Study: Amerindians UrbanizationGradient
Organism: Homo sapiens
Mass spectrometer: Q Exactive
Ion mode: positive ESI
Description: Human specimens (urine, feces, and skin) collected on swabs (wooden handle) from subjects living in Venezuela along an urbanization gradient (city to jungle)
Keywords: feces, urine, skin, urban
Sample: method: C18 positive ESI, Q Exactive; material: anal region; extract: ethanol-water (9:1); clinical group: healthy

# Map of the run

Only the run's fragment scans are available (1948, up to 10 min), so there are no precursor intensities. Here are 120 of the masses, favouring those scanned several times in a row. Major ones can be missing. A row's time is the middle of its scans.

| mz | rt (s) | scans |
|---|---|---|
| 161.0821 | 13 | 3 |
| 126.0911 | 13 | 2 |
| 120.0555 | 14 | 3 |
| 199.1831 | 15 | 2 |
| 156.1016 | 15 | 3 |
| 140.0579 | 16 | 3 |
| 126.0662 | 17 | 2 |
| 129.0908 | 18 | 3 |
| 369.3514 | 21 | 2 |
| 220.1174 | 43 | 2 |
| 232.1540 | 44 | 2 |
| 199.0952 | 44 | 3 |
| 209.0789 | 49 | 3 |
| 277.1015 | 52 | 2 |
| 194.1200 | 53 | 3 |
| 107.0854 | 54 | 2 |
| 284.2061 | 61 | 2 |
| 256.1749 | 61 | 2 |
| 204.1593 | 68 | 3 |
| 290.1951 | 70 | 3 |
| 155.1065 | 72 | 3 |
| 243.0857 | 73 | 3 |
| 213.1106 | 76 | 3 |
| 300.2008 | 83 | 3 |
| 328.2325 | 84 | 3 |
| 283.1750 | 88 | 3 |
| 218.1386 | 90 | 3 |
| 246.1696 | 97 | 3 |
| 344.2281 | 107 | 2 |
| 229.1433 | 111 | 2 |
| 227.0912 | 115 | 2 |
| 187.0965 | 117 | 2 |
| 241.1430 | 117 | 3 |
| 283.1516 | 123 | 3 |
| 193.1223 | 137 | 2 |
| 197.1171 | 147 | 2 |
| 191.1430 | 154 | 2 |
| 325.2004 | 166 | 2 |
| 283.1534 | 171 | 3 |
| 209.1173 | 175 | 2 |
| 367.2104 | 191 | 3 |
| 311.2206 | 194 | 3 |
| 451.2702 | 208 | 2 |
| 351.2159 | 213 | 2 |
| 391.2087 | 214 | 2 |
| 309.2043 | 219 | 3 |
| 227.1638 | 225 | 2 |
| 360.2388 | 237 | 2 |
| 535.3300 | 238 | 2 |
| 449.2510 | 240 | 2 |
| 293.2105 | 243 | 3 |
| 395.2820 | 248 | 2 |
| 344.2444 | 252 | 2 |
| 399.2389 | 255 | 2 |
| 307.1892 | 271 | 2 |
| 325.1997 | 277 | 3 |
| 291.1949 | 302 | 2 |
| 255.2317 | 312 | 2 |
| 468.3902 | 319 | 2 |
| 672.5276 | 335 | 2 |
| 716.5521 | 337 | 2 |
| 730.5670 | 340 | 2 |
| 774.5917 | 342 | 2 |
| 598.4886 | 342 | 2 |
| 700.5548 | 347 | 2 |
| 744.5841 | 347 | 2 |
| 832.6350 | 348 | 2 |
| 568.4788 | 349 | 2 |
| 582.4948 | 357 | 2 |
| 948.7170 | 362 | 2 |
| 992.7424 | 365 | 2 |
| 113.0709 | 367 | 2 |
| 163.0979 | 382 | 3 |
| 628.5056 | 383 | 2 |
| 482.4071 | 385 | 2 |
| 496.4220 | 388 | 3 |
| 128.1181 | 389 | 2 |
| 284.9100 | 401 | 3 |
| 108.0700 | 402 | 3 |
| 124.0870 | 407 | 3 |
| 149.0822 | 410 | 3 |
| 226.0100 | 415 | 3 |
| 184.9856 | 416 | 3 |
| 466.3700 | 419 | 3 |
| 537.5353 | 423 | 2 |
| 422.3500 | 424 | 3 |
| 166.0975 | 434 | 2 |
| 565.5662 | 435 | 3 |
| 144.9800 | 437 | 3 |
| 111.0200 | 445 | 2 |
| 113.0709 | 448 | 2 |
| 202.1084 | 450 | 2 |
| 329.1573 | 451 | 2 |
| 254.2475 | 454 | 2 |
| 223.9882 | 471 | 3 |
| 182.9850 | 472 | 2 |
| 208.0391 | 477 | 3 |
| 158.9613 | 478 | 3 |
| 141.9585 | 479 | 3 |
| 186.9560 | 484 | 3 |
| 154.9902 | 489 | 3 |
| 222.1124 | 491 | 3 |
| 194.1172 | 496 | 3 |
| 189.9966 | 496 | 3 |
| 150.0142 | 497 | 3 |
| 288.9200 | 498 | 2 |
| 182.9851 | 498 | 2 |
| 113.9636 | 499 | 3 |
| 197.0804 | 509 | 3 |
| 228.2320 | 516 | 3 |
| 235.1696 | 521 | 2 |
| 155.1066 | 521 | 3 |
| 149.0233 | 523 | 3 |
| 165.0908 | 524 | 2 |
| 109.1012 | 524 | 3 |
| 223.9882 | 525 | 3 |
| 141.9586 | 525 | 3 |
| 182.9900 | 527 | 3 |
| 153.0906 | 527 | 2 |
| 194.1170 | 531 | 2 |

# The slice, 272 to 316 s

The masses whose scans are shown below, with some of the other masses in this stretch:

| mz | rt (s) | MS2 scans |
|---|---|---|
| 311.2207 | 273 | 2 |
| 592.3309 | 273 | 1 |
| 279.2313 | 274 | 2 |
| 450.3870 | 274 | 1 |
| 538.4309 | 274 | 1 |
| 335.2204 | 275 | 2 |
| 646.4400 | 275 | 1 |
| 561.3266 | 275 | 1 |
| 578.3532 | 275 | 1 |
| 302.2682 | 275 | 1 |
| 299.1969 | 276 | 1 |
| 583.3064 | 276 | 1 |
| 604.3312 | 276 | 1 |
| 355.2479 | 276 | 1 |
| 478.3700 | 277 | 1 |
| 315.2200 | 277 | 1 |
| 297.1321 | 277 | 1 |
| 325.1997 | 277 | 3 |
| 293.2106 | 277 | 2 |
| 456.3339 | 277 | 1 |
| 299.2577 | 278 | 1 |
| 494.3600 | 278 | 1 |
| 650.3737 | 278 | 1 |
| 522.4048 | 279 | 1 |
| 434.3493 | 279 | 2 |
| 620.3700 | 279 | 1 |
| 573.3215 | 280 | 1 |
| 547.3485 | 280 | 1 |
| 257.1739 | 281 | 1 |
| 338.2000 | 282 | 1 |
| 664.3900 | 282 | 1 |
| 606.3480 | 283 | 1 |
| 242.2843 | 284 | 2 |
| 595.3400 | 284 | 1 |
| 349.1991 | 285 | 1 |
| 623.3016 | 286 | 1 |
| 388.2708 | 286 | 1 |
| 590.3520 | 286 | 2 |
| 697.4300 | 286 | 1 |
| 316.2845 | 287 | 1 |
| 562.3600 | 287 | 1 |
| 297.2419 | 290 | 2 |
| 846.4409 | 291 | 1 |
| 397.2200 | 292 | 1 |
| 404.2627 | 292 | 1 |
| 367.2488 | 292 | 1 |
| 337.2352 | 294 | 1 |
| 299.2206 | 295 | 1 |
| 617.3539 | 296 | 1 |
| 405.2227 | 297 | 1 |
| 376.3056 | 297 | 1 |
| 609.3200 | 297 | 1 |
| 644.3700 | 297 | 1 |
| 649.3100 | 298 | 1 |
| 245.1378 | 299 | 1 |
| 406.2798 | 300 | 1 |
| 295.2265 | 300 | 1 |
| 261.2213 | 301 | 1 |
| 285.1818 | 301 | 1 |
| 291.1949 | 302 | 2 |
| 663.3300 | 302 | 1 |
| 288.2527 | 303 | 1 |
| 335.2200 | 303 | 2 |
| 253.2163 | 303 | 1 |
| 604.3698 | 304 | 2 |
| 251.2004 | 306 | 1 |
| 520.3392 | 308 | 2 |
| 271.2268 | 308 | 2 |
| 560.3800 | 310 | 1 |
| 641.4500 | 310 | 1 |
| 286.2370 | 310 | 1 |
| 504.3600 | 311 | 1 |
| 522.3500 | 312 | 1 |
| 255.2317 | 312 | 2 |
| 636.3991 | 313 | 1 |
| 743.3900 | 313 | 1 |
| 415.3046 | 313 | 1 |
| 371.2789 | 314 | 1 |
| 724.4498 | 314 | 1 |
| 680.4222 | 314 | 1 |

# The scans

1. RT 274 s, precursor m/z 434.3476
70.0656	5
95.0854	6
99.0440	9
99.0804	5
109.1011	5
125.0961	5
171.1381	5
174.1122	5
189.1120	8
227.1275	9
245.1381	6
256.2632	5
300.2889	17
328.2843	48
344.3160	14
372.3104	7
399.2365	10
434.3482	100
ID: Ion formula probably C23H48NO6+. This spectrum alone may not be enough to confirm it.
Fragment ions:
  434.3482 = C23H48NO6+ (precursor)
  372.3104 = C21H42NO4+ loss of C2H6O2
  344.3160 = C20H42NO3+ loss of C3H6O3
  328.2843 = C19H38NO3+
  300.2889 = C18H38NO2+
  256.2632 = C16H34NO+
  227.1275 = C12H19O4+
  189.1120 = C9H17O4+
  174.1122 = C8H16NO3+
  171.1381 = C10H19O2+
  125.0961 = C8H13O+
  109.1011 = C8H13+
  99.0804 = C6H11O+
  99.0440 = C5H7O2+
  95.0854 = C7H11+

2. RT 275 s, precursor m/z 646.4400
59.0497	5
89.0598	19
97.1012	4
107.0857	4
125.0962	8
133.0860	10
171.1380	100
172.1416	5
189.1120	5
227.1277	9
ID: Low-mass fragments fit 89.0598 C4H9O2+, 59.0497 C3H7O+. Possible markers: 89.0598 (polyethylene glycol unit).

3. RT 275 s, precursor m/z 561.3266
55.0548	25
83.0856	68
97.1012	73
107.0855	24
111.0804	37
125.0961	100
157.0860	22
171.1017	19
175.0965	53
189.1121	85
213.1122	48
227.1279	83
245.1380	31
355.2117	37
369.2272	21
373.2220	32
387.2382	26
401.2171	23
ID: Ion formula probably C28H49O11+.
Fragment ions:
  401.2171 = C20H33O8+
  387.2382 = C20H35O7+
  373.2220 = C19H33O7+
  369.2272 = C20H33O6+
  355.2117 = C19H31O6+
  245.1380 = C12H21O5+
  227.1279 = C12H19O4+
  213.1122 = C11H17O4+
  189.1121 = C9H17O4+
  175.0965 = C8H15O4+
  171.1017 = C9H15O3+
  157.0860 = C8H13O3+
  125.0961 = C8H13O+
  111.0804 = C7H11O+
  107.0855 = C8H11+
  97.1012 = C7H13+
  83.0856 = C6H11+
  55.0548 = C4H7+

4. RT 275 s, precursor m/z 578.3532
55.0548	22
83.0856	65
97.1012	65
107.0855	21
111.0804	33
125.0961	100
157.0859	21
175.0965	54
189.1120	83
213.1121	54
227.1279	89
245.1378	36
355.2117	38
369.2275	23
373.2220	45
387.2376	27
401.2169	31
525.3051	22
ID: Ion formula probably C28H52NO11+.
Fragment ions:
  525.3051 = C28H45O9+ loss of 2 H2O + NH3
  401.2169 = C20H33O8+
  387.2376 = C20H35O7+
  373.2220 = C19H33O7+
  369.2275 = C20H33O6+
  355.2117 = C19H31O6+
  245.1378 = C12H21O5+
  227.1279 = C12H19O4+
  213.1121 = C11H17O4+
  189.1120 = C9H17O4+
  175.0965 = C8H15O4+
  157.0859 = C8H13O3+
  125.0961 = C8H13O+
  111.0804 = C7H11O+
  107.0855 = C8H11+
  97.1012 = C7H13+
  83.0856 = C6H11+
  55.0548 = C4H7+

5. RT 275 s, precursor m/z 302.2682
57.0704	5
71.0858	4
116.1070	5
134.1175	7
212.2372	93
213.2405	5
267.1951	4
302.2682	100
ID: Ion C17H36NO3+, likely [M+H]+ of C17H35NO3; structure open.
Fragment ions:
  302.2682 = C17H36NO3+ (precursor)
  212.2372 = C14H30N+ loss of C3H6O3
  134.1175 = C6H16NO2+
  116.1070 = C6H14NO+
  71.0858 = C5H11+
  57.0704 = C4H9+

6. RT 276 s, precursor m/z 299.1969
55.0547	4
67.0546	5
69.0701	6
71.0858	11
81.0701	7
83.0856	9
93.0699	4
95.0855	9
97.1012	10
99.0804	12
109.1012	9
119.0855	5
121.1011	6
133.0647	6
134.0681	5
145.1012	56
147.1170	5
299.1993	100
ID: Ion formula probably C18H28NaO2+. Another ion of the same compound would help confirm this.
Fragment ions:
  299.1993 = C18H28NaO2+ (precursor)
  147.1170 = C11H15+
  145.1012 = C11H13+
  133.0647 = C9H9O+
  121.1011 = C9H13+
  119.0855 = C9H11+
  109.1012 = C8H13+
  99.0804 = C6H11O+
  97.1012 = C7H13+
  95.0855 = C7H11+
  93.0699 = C7H9+
  83.0856 = C6H11+
  81.0701 = C6H9+
  71.0858 = C5H11+
  69.0701 = C5H9+
  67.0546 = C5H7+
  55.0547 = C4H7+

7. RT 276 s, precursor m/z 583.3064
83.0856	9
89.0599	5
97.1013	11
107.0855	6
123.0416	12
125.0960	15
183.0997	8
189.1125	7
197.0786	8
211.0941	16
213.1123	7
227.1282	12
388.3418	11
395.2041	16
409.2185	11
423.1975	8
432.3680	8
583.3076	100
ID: Low-mass fragments fit 107.0855 C8H11+, 97.1013 C7H13+, 89.0599 C4H9O2+, 83.0856 C6H11+. Possible markers: 89.0599 (polyethylene glycol unit).

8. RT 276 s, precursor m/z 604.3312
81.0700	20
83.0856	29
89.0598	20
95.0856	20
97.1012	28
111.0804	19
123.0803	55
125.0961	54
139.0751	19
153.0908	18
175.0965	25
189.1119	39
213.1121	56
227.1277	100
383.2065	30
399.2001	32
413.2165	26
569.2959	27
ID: Neutral losses: H2O + NH3 to 569.2959. Low-mass fragments fit 97.1012 C7H13+, 95.0856 C7H11+, 89.0598 C4H9O2+, 83.0856 C6H11+, 81.0700 C6H9+. Possible markers: 89.0598 (polyethylene glycol unit). Candidate ion formulas, none certain: C29H50NO12+ 0.41.

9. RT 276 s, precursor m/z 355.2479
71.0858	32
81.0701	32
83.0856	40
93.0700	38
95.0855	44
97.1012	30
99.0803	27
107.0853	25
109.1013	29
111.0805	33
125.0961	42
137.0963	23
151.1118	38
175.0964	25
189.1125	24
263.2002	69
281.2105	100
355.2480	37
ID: Ion C20H35O5+, likely [M+H]+ of C20H34O5; structure open.
Fragment ions:
  355.2480 = C20H35O5+ (precursor)
  281.2105 = C17H29O3+ loss of C3H6O2
  263.2002 = C17H27O2+ loss of C3H8O3
  189.1125 = C9H17O4+
  175.0964 = C8H15O4+
  151.1118 = C10H15O+
  137.0963 = C9H13O+
  125.0961 = C8H13O+
  111.0805 = C7H11O+
  109.1013 = C8H13+
  107.0853 = C8H11+
  99.0803 = C6H11O+
  97.1012 = C7H13+
  95.0855 = C7H11+
  93.0700 = C7H9+
  83.0856 = C6H11+
  81.0701 = C6H9+
  71.0858 = C5H11+

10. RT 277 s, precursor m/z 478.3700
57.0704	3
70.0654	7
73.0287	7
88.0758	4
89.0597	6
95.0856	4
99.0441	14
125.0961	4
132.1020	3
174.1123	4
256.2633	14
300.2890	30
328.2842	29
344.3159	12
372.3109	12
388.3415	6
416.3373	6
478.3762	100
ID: Low-mass fragments fit 95.0856 C7H11+, 89.0597 C4H9O2+, 88.0758 C4H10NO+, 73.0287 C3H5O2+, 70.0654 C4H8N+, 57.0704 C4H9+. Possible markers: 89.0597 (polyethylene glycol unit), 70.0654 (proline immonium).

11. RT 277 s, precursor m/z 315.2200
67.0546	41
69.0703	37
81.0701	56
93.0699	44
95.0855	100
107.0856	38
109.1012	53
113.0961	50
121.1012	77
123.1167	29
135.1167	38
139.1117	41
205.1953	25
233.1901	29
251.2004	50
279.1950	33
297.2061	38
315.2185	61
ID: Low-mass fragments fit 135.1167 C10H15+, 123.1167 C9H15+, 121.1012 C9H13+, 109.1012 C8H13+, 107.0856 C8H11+, 95.0855 C7H11+, 93.0699 C7H9+, 81.0701 C6H9+, 69.0703 C5H9+, 67.0546 C5H7+. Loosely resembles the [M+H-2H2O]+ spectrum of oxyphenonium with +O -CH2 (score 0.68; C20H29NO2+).

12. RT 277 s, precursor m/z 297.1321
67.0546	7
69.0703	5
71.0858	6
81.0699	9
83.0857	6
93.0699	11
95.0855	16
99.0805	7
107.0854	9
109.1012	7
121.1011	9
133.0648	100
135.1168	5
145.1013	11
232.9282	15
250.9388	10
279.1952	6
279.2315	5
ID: Ion C15H21O6+, likely [M+H]+ of C15H20O6; structure open. This scan alone may not settle the call.
Fragment ions:
  145.1013 = C11H13+
  135.1168 = C10H15+
  133.0648 = C9H9O+
  121.1011 = C9H13+
  109.1012 = C8H13+
  107.0854 = C8H11+
  99.0805 = C6H11O+
  95.0855 = C7H11+
  93.0699 = C7H9+
  83.0857 = C6H11+
  81.0699 = C6H9+
  71.0858 = C5H11+
  69.0703 = C5H9+
  67.0546 = C5H7+

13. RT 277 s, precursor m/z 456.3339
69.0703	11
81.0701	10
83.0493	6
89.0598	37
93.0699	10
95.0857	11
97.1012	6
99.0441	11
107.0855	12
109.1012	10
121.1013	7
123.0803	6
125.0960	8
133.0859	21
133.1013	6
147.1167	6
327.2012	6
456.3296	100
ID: Low-mass fragments fit 147.1167 C11H15+, 133.1013 C10H13+, 121.1013 C9H13+, 109.1012 C8H13+, 107.0855 C8H11+, 97.1012 C7H13+, 95.0857 C7H11+, 93.0699 C7H9+, 89.0598 C4H9O2+, 81.0701 C6H9+, 69.0703 C5H9+. Possible markers: 89.0598 (polyethylene glycol unit). Candidate ion formulas, none certain: C25H46NO6+ 0.25.

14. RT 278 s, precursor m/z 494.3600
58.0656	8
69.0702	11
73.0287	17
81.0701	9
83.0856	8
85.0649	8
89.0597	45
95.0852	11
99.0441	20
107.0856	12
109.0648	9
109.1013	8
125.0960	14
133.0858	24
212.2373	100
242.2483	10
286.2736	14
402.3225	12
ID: Low-mass fragments fit 109.1013 C8H13+, 107.0856 C8H11+, 95.0852 C7H11+, 89.0597 C4H9O2+, 83.0856 C6H11+, 81.0701 C6H9+, 73.0287 C3H5O2+, 69.0702 C5H9+, 58.0656 C3H8N+. Possible markers: 89.0597 (polyethylene glycol unit). Candidate ion formulas, none certain: C25H53NO6P+ 0.40.

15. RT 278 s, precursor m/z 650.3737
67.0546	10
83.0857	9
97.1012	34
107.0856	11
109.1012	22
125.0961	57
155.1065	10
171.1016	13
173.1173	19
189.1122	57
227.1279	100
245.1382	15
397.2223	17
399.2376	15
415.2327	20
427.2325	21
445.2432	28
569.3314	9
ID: Ion formula probably C31H56NO13+.
Fragment ions:
  569.3314 = C30H49O10+
  445.2432 = C22H37O9+
  427.2325 = C22H35O8+
  415.2327 = C21H35O8+
  399.2376 = C21H35O7+
  397.2223 = C21H33O7+
  245.1382 = C12H21O5+
  227.1279 = C12H19O4+
  189.1122 = C9H17O4+
  173.1173 = C9H17O3+
  171.1016 = C9H15O3+
  155.1065 = C9H15O2+
  125.0961 = C8H13O+
  109.1012 = C8H13+
  107.0856 = C8H11+
  97.1012 = C7H13+
  83.0857 = C6H11+
  67.0546 = C5H7+

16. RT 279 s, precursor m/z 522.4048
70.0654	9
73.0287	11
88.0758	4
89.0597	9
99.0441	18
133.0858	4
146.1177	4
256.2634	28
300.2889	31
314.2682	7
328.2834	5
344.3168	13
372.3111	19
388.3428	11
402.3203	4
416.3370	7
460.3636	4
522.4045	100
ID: Low-mass fragments fit 146.1177 C7H16NO2+, 89.0597 C4H9O2+, 88.0758 C4H10NO+, 73.0287 C3H5O2+, 70.0654 C4H8N+. Possible markers: 89.0597 (polyethylene glycol unit), 70.0654 (proline immonium).

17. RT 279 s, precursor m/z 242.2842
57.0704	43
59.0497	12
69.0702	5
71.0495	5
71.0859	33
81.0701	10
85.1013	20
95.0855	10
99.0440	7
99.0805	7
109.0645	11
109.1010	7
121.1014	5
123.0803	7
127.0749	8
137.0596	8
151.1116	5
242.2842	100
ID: Ion formula C16H36N+; adduct and structure open.

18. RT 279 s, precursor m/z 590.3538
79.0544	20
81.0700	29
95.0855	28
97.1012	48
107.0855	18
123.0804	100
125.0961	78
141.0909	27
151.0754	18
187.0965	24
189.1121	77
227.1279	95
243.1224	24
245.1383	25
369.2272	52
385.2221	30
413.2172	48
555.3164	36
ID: Ion formula probably C29H52NO11+.
Fragment ions:
  555.3164 = C29H47O10+ loss of H2O + NH3
  413.2172 = C21H33O8+
  385.2221 = C20H33O7+
  369.2272 = C20H33O6+
  245.1383 = C12H21O5+
  243.1224 = C12H19O5+
  227.1279 = C12H19O4+
  189.1121 = C9H17O4+
  187.0965 = C9H15O4+
  151.0754 = C9H11O2+
  141.0909 = C8H13O2+
  125.0961 = C8H13O+
  107.0855 = C8H11+
  97.1012 = C7H13+
  95.0855 = C7H11+
  81.0700 = C6H9+
  79.0544 = C6H7+

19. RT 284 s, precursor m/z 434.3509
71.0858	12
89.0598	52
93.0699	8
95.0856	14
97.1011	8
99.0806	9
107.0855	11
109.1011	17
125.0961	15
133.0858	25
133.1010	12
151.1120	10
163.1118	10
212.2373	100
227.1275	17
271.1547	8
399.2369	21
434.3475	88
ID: Low-mass fragments fit 151.1120 C10H15O+, 133.1010 C10H13+, 109.1011 C8H13+, 107.0855 C8H11+, 97.1011 C7H13+, 95.0856 C7H11+, 93.0699 C7H9+, 89.0598 C4H9O2+, 71.0858 C5H11+. Possible markers: 89.0598 (polyethylene glycol unit).

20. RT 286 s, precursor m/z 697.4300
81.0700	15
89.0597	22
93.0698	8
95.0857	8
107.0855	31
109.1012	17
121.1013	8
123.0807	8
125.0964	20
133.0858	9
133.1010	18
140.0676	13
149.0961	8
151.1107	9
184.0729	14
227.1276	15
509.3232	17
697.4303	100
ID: Low-mass fragments fit 133.1010 C10H13+, 125.0964 C8H13O+, 121.1013 C9H13+, 109.1012 C8H13+, 107.0855 C8H11+, 95.0857 C7H11+, 93.0698 C7H9+, 89.0597 C4H9O2+, 81.0700 C6H9+. Possible markers: 89.0597 (polyethylene glycol unit).

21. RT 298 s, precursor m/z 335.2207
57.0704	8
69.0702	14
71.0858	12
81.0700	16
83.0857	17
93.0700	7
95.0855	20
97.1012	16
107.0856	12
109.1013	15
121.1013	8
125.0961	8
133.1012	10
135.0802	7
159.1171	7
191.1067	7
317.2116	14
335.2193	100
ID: Ion C18H32NaO4+, likely [M+Na]+ of C18H32O4; structure open.
Fragment ions:
  335.2193 = C18H32NaO4+ (precursor)
  159.1171 = C12H15+
  135.0802 = C9H11O+
  133.1012 = C10H13+
  125.0961 = C8H13O+
  121.1013 = C9H13+
  109.1013 = C8H13+
  107.0856 = C8H11+
  97.1012 = C7H13+
  95.0855 = C7H11+
  93.0700 = C7H9+
  83.0857 = C6H11+
  81.0700 = C6H9+
  71.0858 = C5H11+
  69.0702 = C5H9+
  57.0704 = C4H9+

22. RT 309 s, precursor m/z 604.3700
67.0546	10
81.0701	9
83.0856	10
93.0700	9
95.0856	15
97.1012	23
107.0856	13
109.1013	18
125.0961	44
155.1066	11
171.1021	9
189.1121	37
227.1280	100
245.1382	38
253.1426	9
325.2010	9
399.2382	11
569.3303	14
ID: Ion formula probably C30H54NO11+.
Fragment ions:
  569.3303 = C30H49O10+ loss of H2O + NH3
  399.2382 = C21H35O7+
  325.2010 = C18H29O5+
  253.1426 = C14H21O4+
  245.1382 = C12H21O5+
  227.1280 = C12H19O4+
  189.1121 = C9H17O4+
  171.1021 = C9H15O3+
  155.1066 = C9H15O2+
  125.0961 = C8H13O+
  109.1013 = C8H13+
  107.0856 = C8H11+
  97.1012 = C7H13+
  95.0856 = C7H11+
  93.0700 = C7H9+
  83.0856 = C6H11+
  81.0701 = C6H9+
  67.0546 = C5H7+

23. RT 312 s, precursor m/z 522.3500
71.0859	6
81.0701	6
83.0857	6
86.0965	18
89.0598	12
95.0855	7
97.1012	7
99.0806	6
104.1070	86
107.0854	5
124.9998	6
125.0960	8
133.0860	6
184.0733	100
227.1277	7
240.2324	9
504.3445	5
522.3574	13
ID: Low-mass fragments fit 104.1070 C5H14NO+, 99.0806 C6H11O+, 97.1012 C7H13+, 95.0855 C7H11+, 89.0598 C4H9O2+, 86.0965 C5H12N+, 83.0857 C6H11+, 81.0701 C6H9+, 71.0859 C5H11+. Possible markers: 104.1070 (choline).

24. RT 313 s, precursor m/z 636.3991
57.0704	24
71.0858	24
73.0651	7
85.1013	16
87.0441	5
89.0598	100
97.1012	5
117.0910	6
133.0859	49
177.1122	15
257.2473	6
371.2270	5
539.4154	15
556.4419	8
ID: Ion C28H62NO12S+, likely [M+NH4]+ of C28H58O12S; structure open.
Fragment ions:
  539.4154 = C28H59O9+ loss of H3NO3S
  371.2270 = C16H35O9+
  257.2473 = C16H33O2+
  177.1122 = C8H17O4+
  133.0859 = C6H13O3+
  117.0910 = C6H13O2+
  97.1012 = C7H13+
  89.0598 = C4H9O2+
  87.0441 = C4H7O2+
  85.1013 = C6H13+
  73.0651 = C4H9O+
  71.0858 = C5H11+
  57.0704 = C4H9+
Candidates for C28H58O12S [M+NH4]+, with the chance of each:
  50% CCCCCCCCCCCCOCCOCCOCCOCCOCCOCCOCCOCCOS(=O)(=O)O
  50% other

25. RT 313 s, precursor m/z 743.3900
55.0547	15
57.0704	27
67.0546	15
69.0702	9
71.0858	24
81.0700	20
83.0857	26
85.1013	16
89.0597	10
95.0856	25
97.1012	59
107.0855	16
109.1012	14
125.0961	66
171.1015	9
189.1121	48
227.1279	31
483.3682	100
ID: Low-mass fragments fit 109.1012 C8H13+, 107.0855 C8H11+, 97.1012 C7H13+, 95.0856 C7H11+, 89.0597 C4H9O2+, 85.1013 C6H13+, 83.0857 C6H11+, 81.0700 C6H9+, 71.0858 C5H11+, 69.0702 C5H9+, 67.0546 C5H7+, 57.0704 C4H9+, 55.0547 C4H7+. Candidate ion formulas, none certain: C30H63O20+ 0.19.

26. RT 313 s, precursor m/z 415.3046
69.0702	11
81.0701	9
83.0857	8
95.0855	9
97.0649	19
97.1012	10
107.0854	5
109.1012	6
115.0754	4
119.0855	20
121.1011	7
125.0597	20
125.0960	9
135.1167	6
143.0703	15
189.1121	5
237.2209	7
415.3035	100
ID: Ion formula probably C23H43O6+. Another ion of the same compound would help confirm this.
Fragment ions:
  415.3035 = C23H43O6+ (precursor)
  237.2209 = C16H29O+
  189.1121 = C9H17O4+
  143.0703 = C7H11O3+
  135.1167 = C10H15+
  125.0960 = C8H13O+
  125.0597 = C7H9O2+
  121.1011 = C9H13+
  119.0855 = C9H11+
  115.0754 = C6H11O2+
  109.1012 = C8H13+
  107.0854 = C8H11+
  97.1012 = C7H13+
  97.0649 = C6H9O+
  95.0855 = C7H11+
  83.0857 = C6H11+
  81.0701 = C6H9+
  69.0702 = C5H9+

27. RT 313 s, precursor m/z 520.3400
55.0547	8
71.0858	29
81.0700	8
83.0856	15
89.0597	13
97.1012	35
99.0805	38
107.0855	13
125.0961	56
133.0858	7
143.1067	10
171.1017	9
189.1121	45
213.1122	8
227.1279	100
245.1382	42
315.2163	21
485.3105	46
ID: Ion formula probably C26H51NO7P+. This scan alone may not settle the call.
Fragment ions:
  227.1279 = C12H19O4+
  213.1122 = C11H17O4+
  189.1121 = C9H17O4+
  171.1017 = C9H15O3+
  143.1067 = C8H15O2+
  125.0961 = C8H13O+
  107.0855 = C8H11+
  99.0805 = C6H11O+
  97.1012 = C7H13+
  83.0856 = C6H11+
  81.0700 = C6H9+
  71.0858 = C5H11+
  55.0547 = C4H7+

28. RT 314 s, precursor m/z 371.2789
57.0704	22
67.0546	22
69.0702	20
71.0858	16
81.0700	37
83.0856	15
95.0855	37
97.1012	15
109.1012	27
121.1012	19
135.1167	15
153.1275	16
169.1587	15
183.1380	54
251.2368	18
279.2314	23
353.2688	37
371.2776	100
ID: Tentatively the lipid MG 18:2;O (C21H38O5, [M+H]+).
Fragment ions:
  371.2776 = C21H39O5+ (precursor)
  353.2688 = C21H37O4+ loss of H2O
  279.2314 = C18H31O2+ loss of C3H8O3
  251.2368 = C17H31O+
  183.1380 = C11H19O2+
  169.1587 = C11H21O+
  153.1275 = C10H17O+
  135.1167 = C10H15+
  121.1012 = C9H13+
  109.1012 = C8H13+
  97.1012 = C7H13+
  95.0855 = C7H11+
  83.0856 = C6H11+
  81.0700 = C6H9+
  71.0858 = C5H11+
  69.0702 = C5H9+
  67.0546 = C5H7+
  57.0704 = C4H9+

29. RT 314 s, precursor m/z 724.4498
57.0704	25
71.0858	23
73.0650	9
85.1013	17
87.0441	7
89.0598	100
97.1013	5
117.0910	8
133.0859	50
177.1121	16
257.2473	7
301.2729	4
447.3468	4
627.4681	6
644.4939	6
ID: Ion C32H70NO14S+, likely [M+NH4]+ of C32H66O14S; structure open.
Fragment ions:
  627.4681 = C32H67O11+ loss of H3NO3S
  301.2729 = C18H37O3+
  257.2473 = C16H33O2+
  177.1121 = C8H17O4+
  133.0859 = C6H13O3+
  117.0910 = C6H13O2+
  97.1013 = C7H13+
  89.0598 = C4H9O2+
  87.0441 = C4H7O2+
  85.1013 = C6H13+
  73.0650 = C4H9O+
  71.0858 = C5H11+
  57.0704 = C4H9+
Candidates for C32H66O14S [M+NH4]+, with the chance of each:
  43% CCCCCCCCCCCCOCCOCCOCCOCCOCCOCCOCCOCCOCCOCCOS(=O)(=O)O
  57% other

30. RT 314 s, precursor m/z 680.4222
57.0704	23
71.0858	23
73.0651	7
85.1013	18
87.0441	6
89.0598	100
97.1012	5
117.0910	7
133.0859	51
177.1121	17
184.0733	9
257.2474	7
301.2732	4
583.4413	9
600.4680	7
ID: [M+NH4]+ of C30H62O13S; a weak lead is CCCCCCCCCCCCOCCOCCOCCOCCOCCOCCOCCOCCOCCOS(=O)(=O)O or something close to it.
Fragment ions:
  583.4413 = C30H63O10+ loss of H3NO3S
  301.2732 = C18H37O3+
  257.2474 = C16H33O2+
  177.1121 = C8H17O4+
  133.0859 = C6H13O3+
  117.0910 = C6H13O2+
  97.1012 = C7H13+
  89.0598 = C4H9O2+
  87.0441 = C4H7O2+
  85.1013 = C6H13+
  73.0651 = C4H9O+
  71.0858 = C5H11+
  57.0704 = C4H9+

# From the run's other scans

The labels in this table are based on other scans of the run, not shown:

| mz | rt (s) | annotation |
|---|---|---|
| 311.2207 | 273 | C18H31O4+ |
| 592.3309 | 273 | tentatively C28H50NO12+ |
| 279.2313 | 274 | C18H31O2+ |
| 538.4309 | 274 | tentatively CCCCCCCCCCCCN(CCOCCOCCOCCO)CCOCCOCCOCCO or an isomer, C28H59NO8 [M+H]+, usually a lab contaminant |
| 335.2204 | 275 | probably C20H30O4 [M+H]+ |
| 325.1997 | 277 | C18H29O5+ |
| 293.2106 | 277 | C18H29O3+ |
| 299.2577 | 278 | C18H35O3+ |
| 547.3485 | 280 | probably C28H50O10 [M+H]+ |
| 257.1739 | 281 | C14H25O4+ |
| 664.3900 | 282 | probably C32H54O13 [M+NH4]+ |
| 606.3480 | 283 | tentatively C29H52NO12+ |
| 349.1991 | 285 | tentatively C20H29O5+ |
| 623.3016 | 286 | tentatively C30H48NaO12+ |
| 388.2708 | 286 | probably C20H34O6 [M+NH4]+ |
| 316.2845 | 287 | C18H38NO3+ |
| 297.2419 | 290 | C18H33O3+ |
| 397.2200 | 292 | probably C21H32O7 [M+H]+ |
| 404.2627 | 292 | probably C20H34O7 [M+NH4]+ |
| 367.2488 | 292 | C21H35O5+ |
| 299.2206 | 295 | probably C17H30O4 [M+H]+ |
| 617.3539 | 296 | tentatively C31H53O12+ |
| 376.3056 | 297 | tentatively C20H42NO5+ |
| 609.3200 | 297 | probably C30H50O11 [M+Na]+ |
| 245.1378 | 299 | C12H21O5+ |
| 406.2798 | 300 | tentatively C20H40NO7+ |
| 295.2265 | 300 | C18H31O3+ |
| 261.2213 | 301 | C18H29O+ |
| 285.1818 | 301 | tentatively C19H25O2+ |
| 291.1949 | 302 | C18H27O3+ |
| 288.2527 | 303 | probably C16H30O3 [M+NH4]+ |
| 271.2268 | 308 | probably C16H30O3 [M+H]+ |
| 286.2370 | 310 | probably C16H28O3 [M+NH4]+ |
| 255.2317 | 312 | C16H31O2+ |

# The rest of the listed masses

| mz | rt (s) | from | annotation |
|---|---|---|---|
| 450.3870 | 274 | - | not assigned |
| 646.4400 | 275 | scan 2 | not assigned |
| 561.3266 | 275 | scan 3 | tentatively C28H49O11+ |
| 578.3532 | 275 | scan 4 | tentatively C28H52NO11+ |
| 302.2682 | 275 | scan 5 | probably C17H35NO3 [M+H]+ |
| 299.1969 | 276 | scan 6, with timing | tentatively C18H28NaO2+, though it may just be [M+H-2H2O]+ of the molecule that gives 335.2204 (C20H30O4) |
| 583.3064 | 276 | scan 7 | not assigned |
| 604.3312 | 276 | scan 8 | not assigned |
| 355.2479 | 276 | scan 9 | probably C20H34O5 [M+H]+ |
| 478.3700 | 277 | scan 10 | not assigned |
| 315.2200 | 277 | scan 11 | not assigned |
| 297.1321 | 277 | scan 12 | probably C15H20O6 [M+H]+ |
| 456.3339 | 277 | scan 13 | not assigned |
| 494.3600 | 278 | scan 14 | not assigned |
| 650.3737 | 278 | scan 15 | tentatively C31H56NO13+ |
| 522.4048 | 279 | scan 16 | not assigned |
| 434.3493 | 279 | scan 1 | tentatively C23H48NO6+ |
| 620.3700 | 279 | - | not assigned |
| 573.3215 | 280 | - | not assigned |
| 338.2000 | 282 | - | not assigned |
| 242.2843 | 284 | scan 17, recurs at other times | probably C16H36N+ (perhaps background, or a peak's tail) |
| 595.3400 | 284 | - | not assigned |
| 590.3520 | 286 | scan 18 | tentatively C29H52NO11+ |
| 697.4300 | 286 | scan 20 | not assigned |
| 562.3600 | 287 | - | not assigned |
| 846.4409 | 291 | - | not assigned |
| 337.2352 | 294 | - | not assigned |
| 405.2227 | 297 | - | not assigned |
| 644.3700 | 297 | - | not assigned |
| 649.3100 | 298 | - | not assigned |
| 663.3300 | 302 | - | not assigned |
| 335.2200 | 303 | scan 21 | probably C18H32O4 [M+Na]+ |
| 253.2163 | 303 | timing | probably [M+H-H2O]+ of the molecule that gives 288.2527 (C16H30O3) |
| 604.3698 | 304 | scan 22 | tentatively C30H54NO11+ |
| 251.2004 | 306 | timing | probably [M+H-H2O]+ of the molecule that gives 286.2370 (C16H28O3) |
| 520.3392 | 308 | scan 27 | tentatively C26H51NO7P+ |
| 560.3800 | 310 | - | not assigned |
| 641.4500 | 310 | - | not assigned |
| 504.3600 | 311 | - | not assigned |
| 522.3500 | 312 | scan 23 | not assigned |
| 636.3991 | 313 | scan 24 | probably C28H58O12S [M+NH4]+ |
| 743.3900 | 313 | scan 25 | not assigned |
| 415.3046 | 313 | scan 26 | tentatively C23H43O6+ |
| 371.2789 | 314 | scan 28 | tentatively MG 18:2;O, C21H38O5 [M+H]+ |
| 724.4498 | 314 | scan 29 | probably C32H66O14S [M+NH4]+ |
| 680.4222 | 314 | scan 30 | tentatively CCCCCCCCCCCCOCCOCCOCCOCCOCCOCCOCCOCCOCCOS(=O)(=O)O or an isomer, C30H62O13S [M+NH4]+, usually a lab contaminant |

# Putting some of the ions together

- At 303 s, 2 masses probably come from one molecule, C16H30O3: 288.2527 [M+NH4]+ and 253.2163 [M+H-H2O]+.
- At 310 s, 2 masses probably come from one molecule, C16H28O3: 286.2370 [M+NH4]+ and 251.2004 [M+H-H2O]+.